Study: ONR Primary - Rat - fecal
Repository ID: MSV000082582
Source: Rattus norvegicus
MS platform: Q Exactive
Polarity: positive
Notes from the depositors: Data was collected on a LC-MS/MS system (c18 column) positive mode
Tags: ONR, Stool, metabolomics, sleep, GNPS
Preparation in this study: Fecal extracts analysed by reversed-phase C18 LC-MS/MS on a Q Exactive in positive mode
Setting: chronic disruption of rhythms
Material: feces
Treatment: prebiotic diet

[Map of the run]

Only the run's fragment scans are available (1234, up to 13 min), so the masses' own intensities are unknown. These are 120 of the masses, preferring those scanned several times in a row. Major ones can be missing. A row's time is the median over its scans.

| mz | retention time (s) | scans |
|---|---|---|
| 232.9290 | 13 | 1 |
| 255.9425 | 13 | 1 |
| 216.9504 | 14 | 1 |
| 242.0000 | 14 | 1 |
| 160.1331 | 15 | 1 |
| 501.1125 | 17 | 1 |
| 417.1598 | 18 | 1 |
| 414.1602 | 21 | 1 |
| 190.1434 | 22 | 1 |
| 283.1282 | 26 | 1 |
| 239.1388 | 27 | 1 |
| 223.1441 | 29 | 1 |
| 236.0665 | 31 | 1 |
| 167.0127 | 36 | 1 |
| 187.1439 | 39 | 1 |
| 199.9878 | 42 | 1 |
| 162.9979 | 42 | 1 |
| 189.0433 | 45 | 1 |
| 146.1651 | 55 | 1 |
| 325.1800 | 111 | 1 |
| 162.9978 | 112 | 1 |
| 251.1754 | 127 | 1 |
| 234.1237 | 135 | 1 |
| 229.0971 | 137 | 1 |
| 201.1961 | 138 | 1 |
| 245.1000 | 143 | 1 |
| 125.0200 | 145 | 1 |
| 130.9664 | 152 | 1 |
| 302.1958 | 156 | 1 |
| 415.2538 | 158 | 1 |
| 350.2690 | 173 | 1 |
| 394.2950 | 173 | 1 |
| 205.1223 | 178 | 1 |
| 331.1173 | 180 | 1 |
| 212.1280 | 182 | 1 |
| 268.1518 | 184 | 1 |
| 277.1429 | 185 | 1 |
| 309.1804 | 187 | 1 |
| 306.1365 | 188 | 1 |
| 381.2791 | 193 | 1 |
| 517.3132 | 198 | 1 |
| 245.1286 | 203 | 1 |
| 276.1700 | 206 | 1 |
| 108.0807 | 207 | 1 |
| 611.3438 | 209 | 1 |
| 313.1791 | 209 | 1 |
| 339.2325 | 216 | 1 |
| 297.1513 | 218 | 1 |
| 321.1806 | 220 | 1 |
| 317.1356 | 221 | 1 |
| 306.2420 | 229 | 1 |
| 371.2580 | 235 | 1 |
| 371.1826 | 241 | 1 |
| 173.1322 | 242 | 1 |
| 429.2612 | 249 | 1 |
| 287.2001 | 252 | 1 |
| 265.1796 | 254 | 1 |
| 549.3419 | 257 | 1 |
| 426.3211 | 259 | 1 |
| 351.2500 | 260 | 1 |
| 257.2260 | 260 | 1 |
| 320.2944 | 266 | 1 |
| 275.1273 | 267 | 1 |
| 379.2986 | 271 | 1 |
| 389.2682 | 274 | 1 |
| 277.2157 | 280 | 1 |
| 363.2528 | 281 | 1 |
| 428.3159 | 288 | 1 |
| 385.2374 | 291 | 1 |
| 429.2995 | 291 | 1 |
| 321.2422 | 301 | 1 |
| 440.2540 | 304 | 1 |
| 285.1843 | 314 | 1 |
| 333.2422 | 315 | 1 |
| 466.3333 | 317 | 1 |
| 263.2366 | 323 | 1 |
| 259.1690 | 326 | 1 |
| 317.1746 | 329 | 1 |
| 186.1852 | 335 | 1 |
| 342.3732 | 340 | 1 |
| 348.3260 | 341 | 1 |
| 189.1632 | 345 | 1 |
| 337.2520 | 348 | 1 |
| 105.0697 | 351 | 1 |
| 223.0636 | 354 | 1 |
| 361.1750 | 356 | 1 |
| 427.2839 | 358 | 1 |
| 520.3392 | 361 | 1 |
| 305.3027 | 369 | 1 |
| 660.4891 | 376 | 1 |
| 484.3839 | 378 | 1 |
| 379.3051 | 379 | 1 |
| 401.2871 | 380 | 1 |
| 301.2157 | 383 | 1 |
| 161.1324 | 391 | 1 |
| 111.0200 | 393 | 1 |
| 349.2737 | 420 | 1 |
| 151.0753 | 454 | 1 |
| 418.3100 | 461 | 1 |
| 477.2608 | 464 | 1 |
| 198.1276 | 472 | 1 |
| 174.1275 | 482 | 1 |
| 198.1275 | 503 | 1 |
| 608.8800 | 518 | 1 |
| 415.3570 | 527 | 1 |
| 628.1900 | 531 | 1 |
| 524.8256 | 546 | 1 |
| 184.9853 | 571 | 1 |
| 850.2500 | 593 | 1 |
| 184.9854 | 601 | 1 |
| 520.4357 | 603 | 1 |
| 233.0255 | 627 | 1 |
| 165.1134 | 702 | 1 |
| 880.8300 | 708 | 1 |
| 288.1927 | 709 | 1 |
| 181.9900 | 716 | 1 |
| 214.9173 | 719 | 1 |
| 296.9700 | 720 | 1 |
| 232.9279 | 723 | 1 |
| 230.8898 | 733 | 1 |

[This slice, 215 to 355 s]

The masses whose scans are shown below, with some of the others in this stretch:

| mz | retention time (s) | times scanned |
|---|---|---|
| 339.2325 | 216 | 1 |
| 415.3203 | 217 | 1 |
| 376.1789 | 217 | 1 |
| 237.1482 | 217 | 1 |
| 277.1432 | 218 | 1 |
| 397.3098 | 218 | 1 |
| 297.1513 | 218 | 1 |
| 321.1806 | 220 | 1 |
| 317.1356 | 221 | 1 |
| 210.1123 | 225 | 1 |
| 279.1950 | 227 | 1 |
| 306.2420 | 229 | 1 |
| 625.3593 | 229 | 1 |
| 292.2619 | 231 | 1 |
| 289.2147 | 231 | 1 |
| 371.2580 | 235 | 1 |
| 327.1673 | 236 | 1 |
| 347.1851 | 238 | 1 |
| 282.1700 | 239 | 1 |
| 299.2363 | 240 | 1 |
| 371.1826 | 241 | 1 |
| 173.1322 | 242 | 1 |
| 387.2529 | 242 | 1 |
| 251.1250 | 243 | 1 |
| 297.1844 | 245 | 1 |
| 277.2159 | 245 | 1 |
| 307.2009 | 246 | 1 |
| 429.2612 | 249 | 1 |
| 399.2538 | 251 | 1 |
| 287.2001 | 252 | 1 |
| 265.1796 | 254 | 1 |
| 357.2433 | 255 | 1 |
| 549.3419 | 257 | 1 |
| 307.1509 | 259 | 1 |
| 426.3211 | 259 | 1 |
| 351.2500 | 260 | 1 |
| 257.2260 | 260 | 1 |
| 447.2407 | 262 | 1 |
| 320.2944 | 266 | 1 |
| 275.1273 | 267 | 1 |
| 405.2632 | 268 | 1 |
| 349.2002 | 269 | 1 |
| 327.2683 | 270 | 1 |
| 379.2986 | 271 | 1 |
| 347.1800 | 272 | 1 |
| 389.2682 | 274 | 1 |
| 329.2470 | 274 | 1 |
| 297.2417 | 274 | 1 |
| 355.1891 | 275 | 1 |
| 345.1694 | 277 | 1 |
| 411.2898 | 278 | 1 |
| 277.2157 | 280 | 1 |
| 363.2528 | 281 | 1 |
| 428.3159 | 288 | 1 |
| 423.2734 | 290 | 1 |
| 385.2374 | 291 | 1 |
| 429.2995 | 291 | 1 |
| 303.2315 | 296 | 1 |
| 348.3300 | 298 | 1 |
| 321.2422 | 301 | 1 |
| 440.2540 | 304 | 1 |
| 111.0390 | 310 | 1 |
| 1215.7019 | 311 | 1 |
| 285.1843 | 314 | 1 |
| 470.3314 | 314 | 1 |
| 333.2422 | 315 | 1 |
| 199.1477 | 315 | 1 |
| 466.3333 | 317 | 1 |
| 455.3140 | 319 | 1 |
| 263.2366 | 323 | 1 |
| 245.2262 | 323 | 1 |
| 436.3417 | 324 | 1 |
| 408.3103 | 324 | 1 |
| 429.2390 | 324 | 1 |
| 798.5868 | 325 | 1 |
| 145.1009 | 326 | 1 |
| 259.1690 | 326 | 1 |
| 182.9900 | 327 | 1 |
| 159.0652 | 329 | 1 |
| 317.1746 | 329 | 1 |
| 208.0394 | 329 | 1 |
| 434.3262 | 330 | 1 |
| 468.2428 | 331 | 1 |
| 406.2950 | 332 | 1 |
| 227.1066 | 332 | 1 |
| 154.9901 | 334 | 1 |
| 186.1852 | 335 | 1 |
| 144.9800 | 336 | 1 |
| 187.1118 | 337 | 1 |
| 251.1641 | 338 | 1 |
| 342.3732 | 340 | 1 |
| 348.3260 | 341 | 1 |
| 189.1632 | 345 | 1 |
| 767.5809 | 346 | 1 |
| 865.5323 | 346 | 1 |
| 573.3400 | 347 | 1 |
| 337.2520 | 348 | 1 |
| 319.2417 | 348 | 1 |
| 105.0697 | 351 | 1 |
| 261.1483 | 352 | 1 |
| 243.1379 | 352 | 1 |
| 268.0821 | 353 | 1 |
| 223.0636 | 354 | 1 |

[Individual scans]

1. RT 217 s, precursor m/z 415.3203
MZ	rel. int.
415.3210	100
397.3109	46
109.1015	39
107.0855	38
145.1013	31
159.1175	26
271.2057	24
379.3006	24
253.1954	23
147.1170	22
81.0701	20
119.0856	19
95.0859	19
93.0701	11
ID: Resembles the [M+H-2H2O]+ spectrum of 2alpha,3beta,12alpha,21,24(R),25-Hexahydroxylanost-8-ene (CC(C)(O)C(O)CCC(CO)C1CCC2(C)C3=C(CC(O)C12C)C1(C)CC(O)C(O)C(C)(C)C1CC3, m/z 473.3625); the precursor differs by -C3H6O. That gives C27H43O3+. The scaffold is a hypothesis.
Assigned peaks: 81.0701 C6H9+ | 93.0701 C7H9+ | 95.0859 C7H11+ | 107.0855 C8H11+ | 109.1015 C8H13+ | 119.0856 C9H11+ | 145.1013 C11H13+ | 147.1170 C11H15+ | 159.1175 C12H15+ | 271.2057 C19H27O+ loss of C8H16O2 | 379.3006 C27H39O+ loss of 2 H2O | 397.3109 C27H41O2+ loss of H2O | 415.3210 C27H43O3+ (precursor)

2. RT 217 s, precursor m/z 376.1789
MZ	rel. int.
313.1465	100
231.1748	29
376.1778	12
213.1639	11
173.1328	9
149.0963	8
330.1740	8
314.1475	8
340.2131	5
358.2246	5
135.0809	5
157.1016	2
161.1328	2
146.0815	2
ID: Formula C17H29NO6S ([M+H]+), rings plus double bonds: 4. No structure assigned.
Assigned peaks: 135.0809 C9H11O+ | 149.0963 C10H13O+ | 173.1328 C13H17+ | 213.1639 C16H21+ | 231.1748 C16H23O+ | 313.1465 C16H25O4S+ loss of CH5NO2 | 330.1740 C16H28NO4S+ loss of CH2O2 | 376.1778 C17H30NO6S+ (precursor)

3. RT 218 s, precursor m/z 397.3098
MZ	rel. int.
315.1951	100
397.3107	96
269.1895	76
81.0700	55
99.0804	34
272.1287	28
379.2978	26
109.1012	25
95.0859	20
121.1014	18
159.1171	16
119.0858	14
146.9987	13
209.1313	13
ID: Ion formula probably C27H41O2+. (p = 0.76).
Assigned peaks: 81.0700 C6H9+ | 95.0859 C7H11+ | 99.0804 C6H11O+ | 109.1012 C8H13+ | 119.0858 C9H11+ | 121.1014 C9H13+ | 159.1171 C12H15+ | 269.1895 C19H25O+ loss of C8H16O | 397.3107 C27H41O2+ (precursor)

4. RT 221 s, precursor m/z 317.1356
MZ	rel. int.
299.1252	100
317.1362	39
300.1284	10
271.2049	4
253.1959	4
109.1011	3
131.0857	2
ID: Ion C16H22NaO5+, likely [M+Na]+ of C16H22O5; structure open. (p = 0.96).
Assigned peaks: 299.1252 C16H20NaO4+ loss of H2O | 317.1362 C16H22NaO5+ (precursor)

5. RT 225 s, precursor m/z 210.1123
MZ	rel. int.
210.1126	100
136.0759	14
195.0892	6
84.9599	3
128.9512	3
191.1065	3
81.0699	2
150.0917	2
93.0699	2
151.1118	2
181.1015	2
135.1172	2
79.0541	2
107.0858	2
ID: Composition C11H16NO3+; not identified further. (p = 0.95).
Assigned peaks: 79.0541 C6H7+ loss of C5H9NO3 | 81.0699 C6H9+ loss of C5H7NO3 | 93.0699 C7H9+ loss of C4H7NO3 | 107.0858 C8H11+ loss of C3H5NO3 | 135.1172 C10H15+ loss of CHNO3 | 136.0759 C8H10NO+ loss of C3H6O2 | 150.0917 C9H12NO+ loss of C2H4O2 | 151.1118 C10H15O+ loss of CHNO2 | 195.0892 C10H13NO3+• | 210.1126 C11H16NO3+ (precursor)

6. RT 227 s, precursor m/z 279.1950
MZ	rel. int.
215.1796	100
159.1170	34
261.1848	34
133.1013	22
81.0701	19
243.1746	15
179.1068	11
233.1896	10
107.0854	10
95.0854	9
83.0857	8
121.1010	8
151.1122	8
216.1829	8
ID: Level 3: related to the [M+H-H2O]+ ion of 12,15-dihydroxy-7-methyl-8-oxabicyclo[11.3.0]hexadeca-2,10-dien-9-one, CC1CCCC=CC2CC(O)CC2C(O)C=CC(=O)O1, with +CH4 (+16.0313 Da). Ion formula C17H27O3+. The link is tentative.
Assigned peaks: 81.0701 C6H9+ loss of C11H18O3 | 83.0857 C6H11+ loss of C11H16O3 | 95.0854 C7H11+ loss of C10H16O3 | 107.0854 C8H11+ loss of C9H16O3 | 121.1010 C9H13+ loss of C8H14O3 | 133.1013 C10H13+ loss of C7H14O3 | 151.1122 C10H15O+ loss of C7H12O2 | 159.1170 C12H15+ loss of C5H12O3 | 179.1068 C11H15O2+ loss of C6H12O | 215.1796 C16H23+ loss of CH2O2 + H2O | 233.1896 C16H25O+ loss of CH2O2 | 243.1746 C17H23O+ loss of 2 H2O | 261.1848 C17H25O2+ loss of H2O

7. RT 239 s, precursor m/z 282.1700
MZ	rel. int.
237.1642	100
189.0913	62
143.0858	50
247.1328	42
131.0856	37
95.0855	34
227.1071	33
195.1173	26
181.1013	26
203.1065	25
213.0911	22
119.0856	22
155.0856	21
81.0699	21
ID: Ion C15H24NO4+, likely [M+NH4]+ of C15H20O4; structure open. (p = 0.97).
Assigned peaks: 81.0699 C6H9+ | 95.0855 C7H11+ loss of C8H13NO4 | 119.0856 C9H11+ loss of C6H13NO4 | 131.0856 C10H11+ loss of C5H13NO4 | 143.0858 C11H11+ | 155.0856 C12H11+ | 181.1013 C14H13+ | 189.0913 C12H13O2+ | 203.1065 C13H15O2+ | 247.1328 C15H19O3+ loss of H2O + NH3

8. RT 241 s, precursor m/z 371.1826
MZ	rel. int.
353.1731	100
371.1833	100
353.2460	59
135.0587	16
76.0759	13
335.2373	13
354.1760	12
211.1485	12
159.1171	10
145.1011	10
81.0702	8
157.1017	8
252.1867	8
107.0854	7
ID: Ion C20H28NaO5+, likely [M+Na]+ of C20H28O5; structure open.

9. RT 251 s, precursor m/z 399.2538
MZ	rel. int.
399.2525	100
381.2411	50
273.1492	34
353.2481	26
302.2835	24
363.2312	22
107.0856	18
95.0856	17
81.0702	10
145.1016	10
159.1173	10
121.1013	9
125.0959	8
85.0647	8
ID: Composition C25H35O4+; not identified further. (p = 1.00).
Assigned peaks: 81.0702 C6H9+ | 85.0647 C5H9O+ | 95.0856 C7H11+ | 107.0856 C8H11+ | 121.1013 C9H13+ | 125.0959 C8H13O+ | 145.1016 C11H13+ | 159.1173 C12H15+ | 273.1492 C17H21O3+ loss of C8H14O | 353.2481 C24H33O2+ loss of CH2O2 | 363.2312 C25H31O2+ loss of 2 H2O | 399.2525 C25H35O4+ (precursor)

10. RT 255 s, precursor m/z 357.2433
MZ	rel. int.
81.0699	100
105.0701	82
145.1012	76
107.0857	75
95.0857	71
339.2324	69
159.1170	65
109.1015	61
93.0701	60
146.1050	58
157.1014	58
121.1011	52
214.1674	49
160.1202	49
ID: Composition C23H33O3+; not identified further. A better scan would help confirm this. (p = 0.95).
Chance of each structure: Digitoxigenin, CC12CCC(O)CC1CCC1C2CCC2(C)C(C3=CC(=O)OC3)CCC12O as [M+H-H2O]+: 7% | CC12CCC(O)CC1=CCC1C2CCC2(C)C1C1CC1C21CCC(=O)O1 as [M+H]+: 6% | 20,22-dihydrodigoxigenin, CC12CCC(O)CC1CCC1C2CC(O)C2(C)C(C3COC(=O)C3)CCC12O as [M+H-2H2O]+: 4% | something else: 83%
Assigned peaks: 81.0699 C6H9+ | 93.0701 C7H9+ | 95.0857 C7H11+ | 105.0701 C8H9+ | 107.0857 C8H11+ | 109.1015 C8H13+ | 121.1011 C9H13+ | 145.1012 C11H13+ | 157.1014 C12H13+ | 159.1170 C12H15+ loss of C11H18O3 | 339.2324 C23H31O2+ loss of H2O

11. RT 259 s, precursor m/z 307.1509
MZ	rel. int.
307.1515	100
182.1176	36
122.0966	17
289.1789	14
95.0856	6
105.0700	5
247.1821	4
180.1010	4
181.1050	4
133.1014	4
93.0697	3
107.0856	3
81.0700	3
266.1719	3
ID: Small ions: 133.1014 C10H13+, 107.0856 C8H11+, 105.0700 C8H9+, 95.0856 C7H11+, 93.0697 C7H9+, 81.0700 C6H9+. Formula: undetermined. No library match.

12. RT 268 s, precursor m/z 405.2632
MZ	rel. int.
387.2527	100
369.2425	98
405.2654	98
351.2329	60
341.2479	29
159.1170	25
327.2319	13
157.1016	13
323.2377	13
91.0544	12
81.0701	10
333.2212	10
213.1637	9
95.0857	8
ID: Ion C24H37O5+, likely [M+H]+ of C24H36O5; structure open. A better scan would help confirm this. (p = 0.87).
Chance of each structure for C24H36O5 [M+H]+: 2beta,3beta-Dihydroxy-6-oxo-5alpha-chol-7-en-24-oic acid, CC(CCC(=O)O)C1CCC2C3=CC(=O)C4CC(O)C(O)CC4(C)C3CCC21C: 9% | 3alpha,12alpha-Dihydroxy-6-oxo-5beta-chol-7-en-24-oic Acid, CC(CCC(=O)O)C1CCC2C3=CC(=O)C4CC(O)CCC4(C)C3CC(O)C21C: 4% | something else: 87%
Assigned peaks: 81.0701 C6H9+ | 91.0544 C7H7+ | 95.0857 C7H11+ | 157.1016 C12H13+ | 159.1170 C12H15+ | 213.1637 C16H21+ loss of C8H16O5 | 323.2377 C23H31O+ | 327.2319 C22H31O2+ loss of C2H6O3 | 333.2212 C24H29O+ | 341.2479 C23H33O2+ loss of CH2O2 + H2O | 351.2329 C24H31O2+ loss of 3 H2O | 369.2425 C24H33O3+ loss of 2 H2O | 387.2527 C24H35O4+ loss of H2O | 405.2654 C24H37O5+ (precursor)

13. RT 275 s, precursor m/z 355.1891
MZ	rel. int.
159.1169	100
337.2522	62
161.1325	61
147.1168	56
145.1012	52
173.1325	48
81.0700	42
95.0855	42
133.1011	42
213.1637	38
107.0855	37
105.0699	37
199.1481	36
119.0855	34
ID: Ion C20H28NaO4+, likely [M+Na]+ of C20H28O4; structure open. (p = 0.78).
Assigned peaks: 81.0700 C6H9+ | 95.0855 C7H11+ | 105.0699 C8H9+ | 107.0855 C8H11+ | 119.0855 C9H11+ | 133.1011 C10H13+ | 145.1012 C11H13+ | 147.1168 C11H15+ | 159.1169 C12H15+ loss of C8H13NaO4 | 161.1325 C12H17+ loss of C8H11NaO4 | 173.1325 C13H17+ loss of C7H11NaO4 | 199.1481 C15H19+ loss of C5H9NaO4 | 213.1637 C16H21+ loss of C4H7NaO4

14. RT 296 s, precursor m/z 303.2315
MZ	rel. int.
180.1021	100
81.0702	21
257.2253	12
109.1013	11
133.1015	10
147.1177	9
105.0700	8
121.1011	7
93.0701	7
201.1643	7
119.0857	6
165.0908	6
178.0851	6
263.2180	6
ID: Composition C20H31O2+; not identified further. A better scan would help confirm this.

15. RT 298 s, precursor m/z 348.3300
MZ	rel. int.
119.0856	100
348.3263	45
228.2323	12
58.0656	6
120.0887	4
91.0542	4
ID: Small ions: 119.0856 C9H11+, 58.0656 C3H8N+. Formula: undetermined. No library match.

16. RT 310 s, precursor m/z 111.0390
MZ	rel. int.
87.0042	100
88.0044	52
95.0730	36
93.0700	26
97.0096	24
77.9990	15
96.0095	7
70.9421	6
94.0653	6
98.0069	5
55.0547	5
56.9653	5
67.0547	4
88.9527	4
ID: Formula: undetermined. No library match.

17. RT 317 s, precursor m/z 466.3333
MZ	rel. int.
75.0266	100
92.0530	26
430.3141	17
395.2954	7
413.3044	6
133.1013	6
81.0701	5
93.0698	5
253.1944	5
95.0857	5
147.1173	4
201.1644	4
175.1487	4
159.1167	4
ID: [M+H]+ of C27H47NO3S; a weak lead is CSCCNC(=O)CCC(C)C1CCC2C3C(O)CC4CC(O)CCC4(C)C3CCC12C or something close to it. (p = 0.51).
Chance of each structure for C27H47NO3S [M+H]+: CSCCNC(=O)CCC(C)C1CCC2C3C(O)CC4CC(O)CCC4(C)C3CCC12C: 19% | CSCCNC(=O)CCC(C)C1CCC2C3CCC4CC(O)CCC4(C)C3CC(O)C12C: 8% | CSCCNC(=O)CCC(C)C1CCC2C3CC(O)C4CC(O)CCC4(C)C3CCC12C (in silico): 5% | something else: 68%
Assigned peaks: 75.0266 C3H7S+ | 81.0701 C6H9+ | 92.0530 C3H10NS+ | 93.0698 C7H9+ | 95.0857 C7H11+ | 133.1013 C10H13+ | 147.1173 C11H15+ | 159.1167 C12H15+ | 175.1487 C13H19+ | 201.1644 C15H21+ | 253.1944 C19H25+ | 430.3141 C27H44NOS+ loss of 2 H2O

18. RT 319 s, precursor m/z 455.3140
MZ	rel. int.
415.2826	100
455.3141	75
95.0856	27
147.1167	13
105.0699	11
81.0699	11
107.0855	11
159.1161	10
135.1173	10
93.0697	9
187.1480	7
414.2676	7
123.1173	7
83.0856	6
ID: Ion formula probably C27H44NaO4+. A better scan would help confirm this. (p = 0.68).
Chance of each structure for C27H44O4 [M+Na]+: Calcitetrol, C=C1C(=CC=C2CCCC3(C)C2CCC3C(C)CCC(O)C(C)(C)O)CC(O)CC1O: 20% | something else: 80%
Assigned peaks: 81.0699 C6H9+ | 83.0856 C6H11+ | 93.0697 C7H9+ | 95.0856 C7H11+ | 105.0699 C8H9+ | 107.0855 C8H11+ | 123.1173 C9H15+ | 135.1173 C10H15+ | 147.1167 C11H15+ | 159.1161 C12H15+ | 187.1480 C14H19+ | 415.2826 C24H40NaO4+ loss of C3H4 | 455.3141 C27H44NaO4+ (precursor)

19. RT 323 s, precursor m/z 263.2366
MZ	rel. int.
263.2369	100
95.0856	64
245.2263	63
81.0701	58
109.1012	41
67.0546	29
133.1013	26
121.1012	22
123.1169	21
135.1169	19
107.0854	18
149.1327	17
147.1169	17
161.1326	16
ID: Composition C18H31O+; not identified further. (p = 1.00).
Assigned peaks: 67.0546 C5H7+ loss of C13H24O | 81.0701 C6H9+ loss of C12H22O | 95.0856 C7H11+ loss of C11H20O | 107.0854 C8H11+ loss of C10H20O | 109.1012 C8H13+ loss of C10H18O | 121.1012 C9H13+ loss of C9H18O | 123.1169 C9H15+ loss of C9H16O | 133.1013 C10H13+ loss of C8H18O | 135.1169 C10H15+ loss of C8H16O | 147.1169 C11H15+ loss of C7H16O | 149.1327 C11H17+ loss of C7H14O | 161.1326 C12H17+ loss of C6H14O | 245.2263 C18H29+ loss of H2O | 263.2369 C18H31O+ (precursor)

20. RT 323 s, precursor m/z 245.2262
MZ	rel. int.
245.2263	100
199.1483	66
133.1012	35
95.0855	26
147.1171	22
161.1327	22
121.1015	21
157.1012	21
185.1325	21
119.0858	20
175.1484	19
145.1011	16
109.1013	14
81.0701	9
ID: Composition C18H29+; not identified further. (p = 1.00).
Assigned peaks: 81.0701 C6H9+ loss of C12H20 | 95.0855 C7H11+ loss of C11H18 | 109.1013 C8H13+ loss of C10H16 | 119.0858 C9H11+ loss of C9H18 | 121.1015 C9H13+ loss of C9H16 | 133.1012 C10H13+ loss of C8H16 | 145.1011 C11H13+ loss of C7H16 | 147.1171 C11H15+ loss of C7H14 | 161.1327 C12H17+ loss of C6H12 | 175.1484 C13H19+ loss of C5H10 | 245.2263 C18H29+ (precursor)

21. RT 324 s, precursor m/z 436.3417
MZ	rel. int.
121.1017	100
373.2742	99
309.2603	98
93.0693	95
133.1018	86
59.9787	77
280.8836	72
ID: [M+NH4]+ of C26H42O4; best candidate, uncertain: Maxacalcitol, C=C1C(=CC=C2CCCC3(C)C2CCC3C(C)OCCC(C)(C)O)CC(O)CC1O. (p = 0.56).
Chance of each structure for C26H42O4 [M+NH4]+: Maxacalcitol, C=C1C(=CC=C2CCCC3(C)C2CCC3C(C)OCCC(C)(C)O)CC(O)CC1O: 56% | C=C1C(=CC=C2CCCC3(C)C2CCC3C(C)COCC(C)(C)O)CC(O)CC1O: 16% | Cc1cc(CCCCC(C)(C)OC=O)c(C)c(C)c1CCCCCC(C)(C)C(=O)O: 4% | Cc1cc(CCCCCC(C)(C)C(=O)O)c(C)c(C)c1CCCCC(C)(C)OC=O: 3% | something else: 21%
Assigned peaks: 93.0693 C7H9+ | 121.1017 C9H13+ | 133.1018 C10H13+ | 373.2742 C24H37O3+

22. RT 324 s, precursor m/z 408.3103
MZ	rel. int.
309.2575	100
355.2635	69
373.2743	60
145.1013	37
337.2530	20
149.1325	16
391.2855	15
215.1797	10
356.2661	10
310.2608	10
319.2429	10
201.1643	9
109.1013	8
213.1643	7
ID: C24H38O4, [M+NH4]+: 12-Ketolithocholic acid or an isomer (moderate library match). CC(CCC(=O)O)C1CCC2C3CCC4CC(O)CCC4(C)C3CC(=O)C12C.
Assigned peaks: 109.1013 C8H13+ | 145.1013 C11H13+ | 149.1325 C11H17+ | 201.1643 C15H21+ | 213.1643 C16H21+ | 215.1797 C16H23+ loss of C8H19NO4 | 309.2575 C23H33+ | 337.2530 C24H33O+ | 355.2635 C24H35O2+ loss of 2 H2O + NH3 | 373.2743 C24H37O3+ loss of H2O + NH3 | 391.2855 C24H39O4+ loss of NH3

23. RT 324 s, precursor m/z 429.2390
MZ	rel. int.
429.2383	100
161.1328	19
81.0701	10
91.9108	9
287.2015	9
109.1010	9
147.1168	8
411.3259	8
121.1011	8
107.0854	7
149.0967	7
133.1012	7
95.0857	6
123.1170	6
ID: Elutes with scan 22, and the two masses fit one molecule, C24H38O4, as [M+NH4]+ there and [M+K]+ here. [M+K]+ of C24H38O4; a weak lead is 12-Ketolithocholic acid, CC(CCC(=O)O)C1CCC2C3CCC4CC(O)CCC4(C)C3CC(=O)C12C or something close to it. Another ion of the same compound would help confirm this. (p = 0.51).
Assigned peaks: 81.0701 C6H9+ | 95.0857 C7H11+ | 107.0854 C8H11+ | 109.1010 C8H13+ | 121.1011 C9H13+ | 123.1170 C9H15+ | 133.1012 C10H13+ | 147.1168 C11H15+ | 149.0967 C10H13O+ | 161.1328 C12H17+ | 287.2015 C19H27O2+ loss of C5H11KO2 | 429.2383 C24H38KO4+ (precursor)

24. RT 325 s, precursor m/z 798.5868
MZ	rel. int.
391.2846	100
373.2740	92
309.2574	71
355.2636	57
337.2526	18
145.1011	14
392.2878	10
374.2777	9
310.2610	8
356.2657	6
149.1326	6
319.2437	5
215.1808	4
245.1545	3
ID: Elutes with scan 22, and together they fit one molecule, C24H38O4, as [M+NH4]+ there and [2M+NH4]+ here. [2M+NH4]+ of C24H38O4; probably 12-Ketolithocholic acid, CC(CCC(=O)O)C1CCC2C3CCC4CC(O)CCC4(C)C3CC(=O)C12C or a near isomer. (p = 0.77). Class: Steroids and steroid derivatives. Another ion of the same compound would help confirm this.
Assigned peaks: 145.1011 C11H13+ | 149.1326 C11H17+ | 309.2574 C23H33+ | 337.2526 C24H33O+ | 355.2636 C24H35O2+ | 373.2740 C24H37O3+ | 391.2846 C24H39O4+

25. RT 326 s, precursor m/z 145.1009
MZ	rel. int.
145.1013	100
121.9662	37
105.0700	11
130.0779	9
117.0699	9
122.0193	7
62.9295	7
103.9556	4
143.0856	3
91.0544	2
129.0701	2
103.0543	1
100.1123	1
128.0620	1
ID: Composition C11H13+; not identified further. Possibly formed in the source.

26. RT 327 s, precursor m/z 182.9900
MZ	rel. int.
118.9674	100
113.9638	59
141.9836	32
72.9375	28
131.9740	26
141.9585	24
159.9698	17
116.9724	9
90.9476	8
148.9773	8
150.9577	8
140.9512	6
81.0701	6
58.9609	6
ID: Likely inorganic or metal-containing ion. (p = 0.80)

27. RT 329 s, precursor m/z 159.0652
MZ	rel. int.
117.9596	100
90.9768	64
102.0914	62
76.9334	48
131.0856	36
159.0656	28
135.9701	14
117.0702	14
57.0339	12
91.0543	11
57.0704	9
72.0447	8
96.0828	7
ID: Likely inorganic or metal-containing ion. A better scan would help confirm this. (p = 0.78)

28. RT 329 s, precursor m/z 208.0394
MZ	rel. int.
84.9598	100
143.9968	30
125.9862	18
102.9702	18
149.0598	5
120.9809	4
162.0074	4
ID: Likely calcium adduct ion: CaC7H10N3O2+. (p = 0.80)

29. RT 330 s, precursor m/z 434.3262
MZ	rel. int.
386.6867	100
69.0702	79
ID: Composition C26H44NO4+; not identified further. A better scan would help confirm this.

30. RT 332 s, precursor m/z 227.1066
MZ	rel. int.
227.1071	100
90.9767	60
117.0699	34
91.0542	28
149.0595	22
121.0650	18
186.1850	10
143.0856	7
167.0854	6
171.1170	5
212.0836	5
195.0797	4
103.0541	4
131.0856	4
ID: Composition C15H15O2+; not identified further. (p = 0.94).
Chance of each structure for C15H14O2 [M+H]+: Pinosylvin methyl ether, COc1cc(O)cc(C=Cc2ccccc2)c1: 30% | something else: 70%
Assigned peaks: 91.0542 C7H7+ loss of C8H8O2 | 103.0541 C8H7+ loss of C7H8O2 | 117.0699 C9H9+ loss of C6H6O2 | 121.0650 C8H9O+ loss of C7H6O | 131.0856 C10H11+ loss of C5H4O2 | 143.0856 C11H11+ loss of C4H4O2 | 149.0595 C9H9O2+ loss of C6H6 | 167.0854 C13H11+ loss of C2H4O2 | 171.1170 C13H15+ loss of C2O2 | 195.0797 C14H11O+ loss of CH4O | 227.1071 C15H15O2+ (precursor)

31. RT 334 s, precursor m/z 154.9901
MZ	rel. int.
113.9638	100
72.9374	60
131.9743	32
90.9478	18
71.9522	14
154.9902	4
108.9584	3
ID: Likely inorganic or metal-containing ion. (p = 0.80)

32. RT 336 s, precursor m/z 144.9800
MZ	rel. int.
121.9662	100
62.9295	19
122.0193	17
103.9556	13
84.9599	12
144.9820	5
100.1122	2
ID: Likely inorganic or metal-containing ion. (p = 0.80)

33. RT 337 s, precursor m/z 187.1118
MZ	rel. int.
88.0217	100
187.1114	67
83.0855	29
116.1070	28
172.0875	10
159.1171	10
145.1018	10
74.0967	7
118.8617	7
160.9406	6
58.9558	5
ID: Composition C13H15O+; not identified further. A better scan would help confirm this.

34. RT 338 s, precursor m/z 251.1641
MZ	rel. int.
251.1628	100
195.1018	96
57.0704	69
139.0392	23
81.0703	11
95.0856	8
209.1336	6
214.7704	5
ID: Mass differences fit C4H8 to 195.1018. Candidate ion formulas, none certain: C15H23O3+, score 0.90. If right, neutral C15H22O3, [M+H]+. Assuming C15H23O3+: fragment formulas: 195.1018 C11H15O3+, 139.0392 C7H7O3+, 95.0856 C7H11+, 81.0703 C6H9+, 57.0704 C4H9+. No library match.

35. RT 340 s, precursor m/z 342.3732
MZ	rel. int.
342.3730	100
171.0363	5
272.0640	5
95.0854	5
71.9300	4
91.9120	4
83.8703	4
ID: Ion formula probably C22H48NO+. A better scan would help confirm this.

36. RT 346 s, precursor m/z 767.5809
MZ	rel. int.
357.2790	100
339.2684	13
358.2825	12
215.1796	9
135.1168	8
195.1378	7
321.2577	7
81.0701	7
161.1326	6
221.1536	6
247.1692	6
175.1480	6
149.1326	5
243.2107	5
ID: [M+H]+ of C48H78O7; a weak lead is CC(CCC(=O)OC1CCC2(C)C(CCC3C2CC(O)C2(C)C(C(C)CCC(=O)O)CCC32)C1)C1CCC2C3CCC4CC(O)CCC4(C)C3CC(O)C12C or something close to it. (p = 0.51).
Assigned peaks: 81.0701 C6H9+ | 135.1168 C10H15+ | 149.1326 C11H17+ | 161.1326 C12H17+ | 175.1480 C13H19+ | 195.1378 C12H19O2+ | 215.1796 C16H23+ | 221.1536 C14H21O2+ | 243.2107 C18H27+ | 247.1692 C16H23O2+ | 321.2577 C24H33+ | 339.2684 C24H35O+ | 357.2790 C24H37O2+

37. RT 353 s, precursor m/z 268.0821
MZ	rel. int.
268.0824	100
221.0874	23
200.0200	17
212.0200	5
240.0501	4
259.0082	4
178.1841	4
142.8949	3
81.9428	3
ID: Mass differences fit C2H4 to 240.0501, C4H8 to 212.0200, C5H8 to 200.0200. Candidate ion formulas, none certain: C13H18NOS2+, score 0.53. If right, neutral C13H17NOS2, [M+H]+. Assuming C13H18NOS2+: peaks explained: 212.0200 C9H10NOS2+, 200.0200 C8H10NOS2+. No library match.

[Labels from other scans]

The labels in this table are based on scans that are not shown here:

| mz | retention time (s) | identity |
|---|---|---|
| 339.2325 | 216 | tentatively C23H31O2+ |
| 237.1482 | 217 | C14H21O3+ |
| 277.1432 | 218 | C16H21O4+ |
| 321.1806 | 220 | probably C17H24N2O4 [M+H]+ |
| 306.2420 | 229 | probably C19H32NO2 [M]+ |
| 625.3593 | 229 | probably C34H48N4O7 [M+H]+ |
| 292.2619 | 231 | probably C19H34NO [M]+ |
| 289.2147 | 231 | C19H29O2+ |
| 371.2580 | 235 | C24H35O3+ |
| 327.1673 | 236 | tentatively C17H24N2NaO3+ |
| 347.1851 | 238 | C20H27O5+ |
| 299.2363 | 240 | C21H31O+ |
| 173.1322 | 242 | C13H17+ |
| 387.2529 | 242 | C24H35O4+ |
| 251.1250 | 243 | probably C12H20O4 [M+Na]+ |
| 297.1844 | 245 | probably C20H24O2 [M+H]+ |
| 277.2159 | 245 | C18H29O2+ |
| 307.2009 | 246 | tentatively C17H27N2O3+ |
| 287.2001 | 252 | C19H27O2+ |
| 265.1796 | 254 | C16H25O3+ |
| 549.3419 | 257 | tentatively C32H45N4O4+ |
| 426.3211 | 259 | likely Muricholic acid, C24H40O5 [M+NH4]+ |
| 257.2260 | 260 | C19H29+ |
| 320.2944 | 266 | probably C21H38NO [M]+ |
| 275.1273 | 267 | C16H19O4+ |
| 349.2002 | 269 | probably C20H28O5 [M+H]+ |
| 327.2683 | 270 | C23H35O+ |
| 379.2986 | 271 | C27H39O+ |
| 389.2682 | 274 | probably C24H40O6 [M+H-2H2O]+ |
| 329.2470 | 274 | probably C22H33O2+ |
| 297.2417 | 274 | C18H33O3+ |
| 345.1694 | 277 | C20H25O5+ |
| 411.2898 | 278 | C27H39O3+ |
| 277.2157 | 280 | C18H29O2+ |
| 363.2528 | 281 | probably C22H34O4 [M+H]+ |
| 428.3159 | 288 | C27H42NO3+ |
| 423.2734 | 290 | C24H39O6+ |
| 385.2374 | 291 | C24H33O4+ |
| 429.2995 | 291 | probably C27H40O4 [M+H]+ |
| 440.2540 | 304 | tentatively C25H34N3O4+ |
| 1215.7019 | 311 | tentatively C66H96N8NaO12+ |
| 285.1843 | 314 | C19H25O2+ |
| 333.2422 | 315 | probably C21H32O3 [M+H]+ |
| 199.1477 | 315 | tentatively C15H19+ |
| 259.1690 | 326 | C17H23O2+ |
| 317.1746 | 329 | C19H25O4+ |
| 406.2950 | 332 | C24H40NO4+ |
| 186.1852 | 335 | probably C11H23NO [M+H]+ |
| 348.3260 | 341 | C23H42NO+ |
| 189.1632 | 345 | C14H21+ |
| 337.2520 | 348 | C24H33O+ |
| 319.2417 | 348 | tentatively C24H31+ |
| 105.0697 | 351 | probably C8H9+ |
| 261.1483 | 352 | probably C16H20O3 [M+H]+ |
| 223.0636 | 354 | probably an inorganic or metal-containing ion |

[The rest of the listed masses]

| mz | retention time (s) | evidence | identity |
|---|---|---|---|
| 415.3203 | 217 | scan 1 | C27H43O3+ |
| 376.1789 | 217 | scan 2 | probably C17H29NO6S [M+H]+ |
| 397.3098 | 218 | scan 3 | tentatively C27H41O2+ |
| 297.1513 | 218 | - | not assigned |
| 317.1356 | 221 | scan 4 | probably C16H22O5 [M+Na]+ |
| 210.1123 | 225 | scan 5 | C11H16NO3+ |
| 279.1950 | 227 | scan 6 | C17H27O3+ |
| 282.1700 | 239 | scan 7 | probably C15H20O4 [M+NH4]+ |
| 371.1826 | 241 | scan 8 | probably C20H28O5 [M+Na]+ |
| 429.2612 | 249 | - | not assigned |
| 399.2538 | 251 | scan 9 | C25H35O4+ |
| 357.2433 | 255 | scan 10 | probably C23H33O3+ |
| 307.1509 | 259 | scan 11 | not assigned |
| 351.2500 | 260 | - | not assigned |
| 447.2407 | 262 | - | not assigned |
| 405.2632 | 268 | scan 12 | probably C24H36O5 [M+H]+ |
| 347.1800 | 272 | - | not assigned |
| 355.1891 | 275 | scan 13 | probably C20H28O4 [M+Na]+ |
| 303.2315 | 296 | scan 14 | probably C20H31O2+ |
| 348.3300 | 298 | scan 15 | not assigned |
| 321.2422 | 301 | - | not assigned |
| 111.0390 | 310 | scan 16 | not assigned |
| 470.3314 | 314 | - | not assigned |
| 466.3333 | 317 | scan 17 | tentatively CSCCNC(=O)CCC(C)C1CCC2C3C(O)CC4CC(O)CCC4(C)C3CCC12C or an isomer, C27H47NO3S [M+H]+ |
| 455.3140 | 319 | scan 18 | tentatively C27H44NaO4+ |
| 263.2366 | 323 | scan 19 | C18H31O+ |
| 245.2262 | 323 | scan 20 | C18H29+ |
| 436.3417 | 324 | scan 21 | tentatively Maxacalcitol, C26H42O4 [M+NH4]+ |
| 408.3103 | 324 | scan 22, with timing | probably [M+NH4]+ of the molecule that gives 798.5868 (likely 12-Ketolithocholic acid or an isomer) |
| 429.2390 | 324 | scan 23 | tentatively 12-Ketolithocholic acid or an isomer, C24H38O4 [M+K]+ |
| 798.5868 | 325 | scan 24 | likely 12-Ketolithocholic acid or an isomer, C24H38O4 [2M+NH4]+ |
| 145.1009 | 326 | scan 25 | probably C11H13+ |
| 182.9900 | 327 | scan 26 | probably an inorganic or metal-containing ion |
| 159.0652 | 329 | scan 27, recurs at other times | probably an inorganic or metal-containing ion (perhaps background, or a peak's tail) |
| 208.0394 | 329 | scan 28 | probably a calcium adduct ion |
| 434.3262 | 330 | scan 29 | probably C26H44NO4+ |
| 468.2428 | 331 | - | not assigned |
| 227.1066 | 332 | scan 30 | C15H15O2+ |
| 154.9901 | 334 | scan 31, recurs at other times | probably an inorganic or metal-containing ion (perhaps background, or a peak's tail) |
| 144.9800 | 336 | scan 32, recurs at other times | probably an inorganic or metal-containing ion (perhaps background, or a peak's tail) |
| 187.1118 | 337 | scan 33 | probably C13H15O+ |
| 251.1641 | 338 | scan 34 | not assigned |
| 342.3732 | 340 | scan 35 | tentatively C22H48NO+ |
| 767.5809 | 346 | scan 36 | tentatively CC(CCC(=O)OC1CCC2(C)C(CCC3C2CC(O)C2(C)C(C(C)CCC(=O)O)CCC32)C1)C1CCC2C3CCC4CC(O)CCC4(C)C3CC(O)C12C or an isomer, C48H78O7 [M+H]+ |
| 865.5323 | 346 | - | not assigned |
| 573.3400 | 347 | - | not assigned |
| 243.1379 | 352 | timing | probably [M+H-H2O]+ of the molecule that gives 261.1483 (C16H20O3) |
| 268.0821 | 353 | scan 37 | not assigned |

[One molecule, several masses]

- At 325 s, 2 masses probably come from one molecule, likely 12-Ketolithocholic acid or an isomer (C24H38O4): 798.5868 [2M+NH4]+ and 408.3103 [M+NH4]+.
- At 352 s, 2 masses probably come from one molecule, C16H20O3: 261.1483 [M+H]+ and 243.1379 [M+H-H2O]+.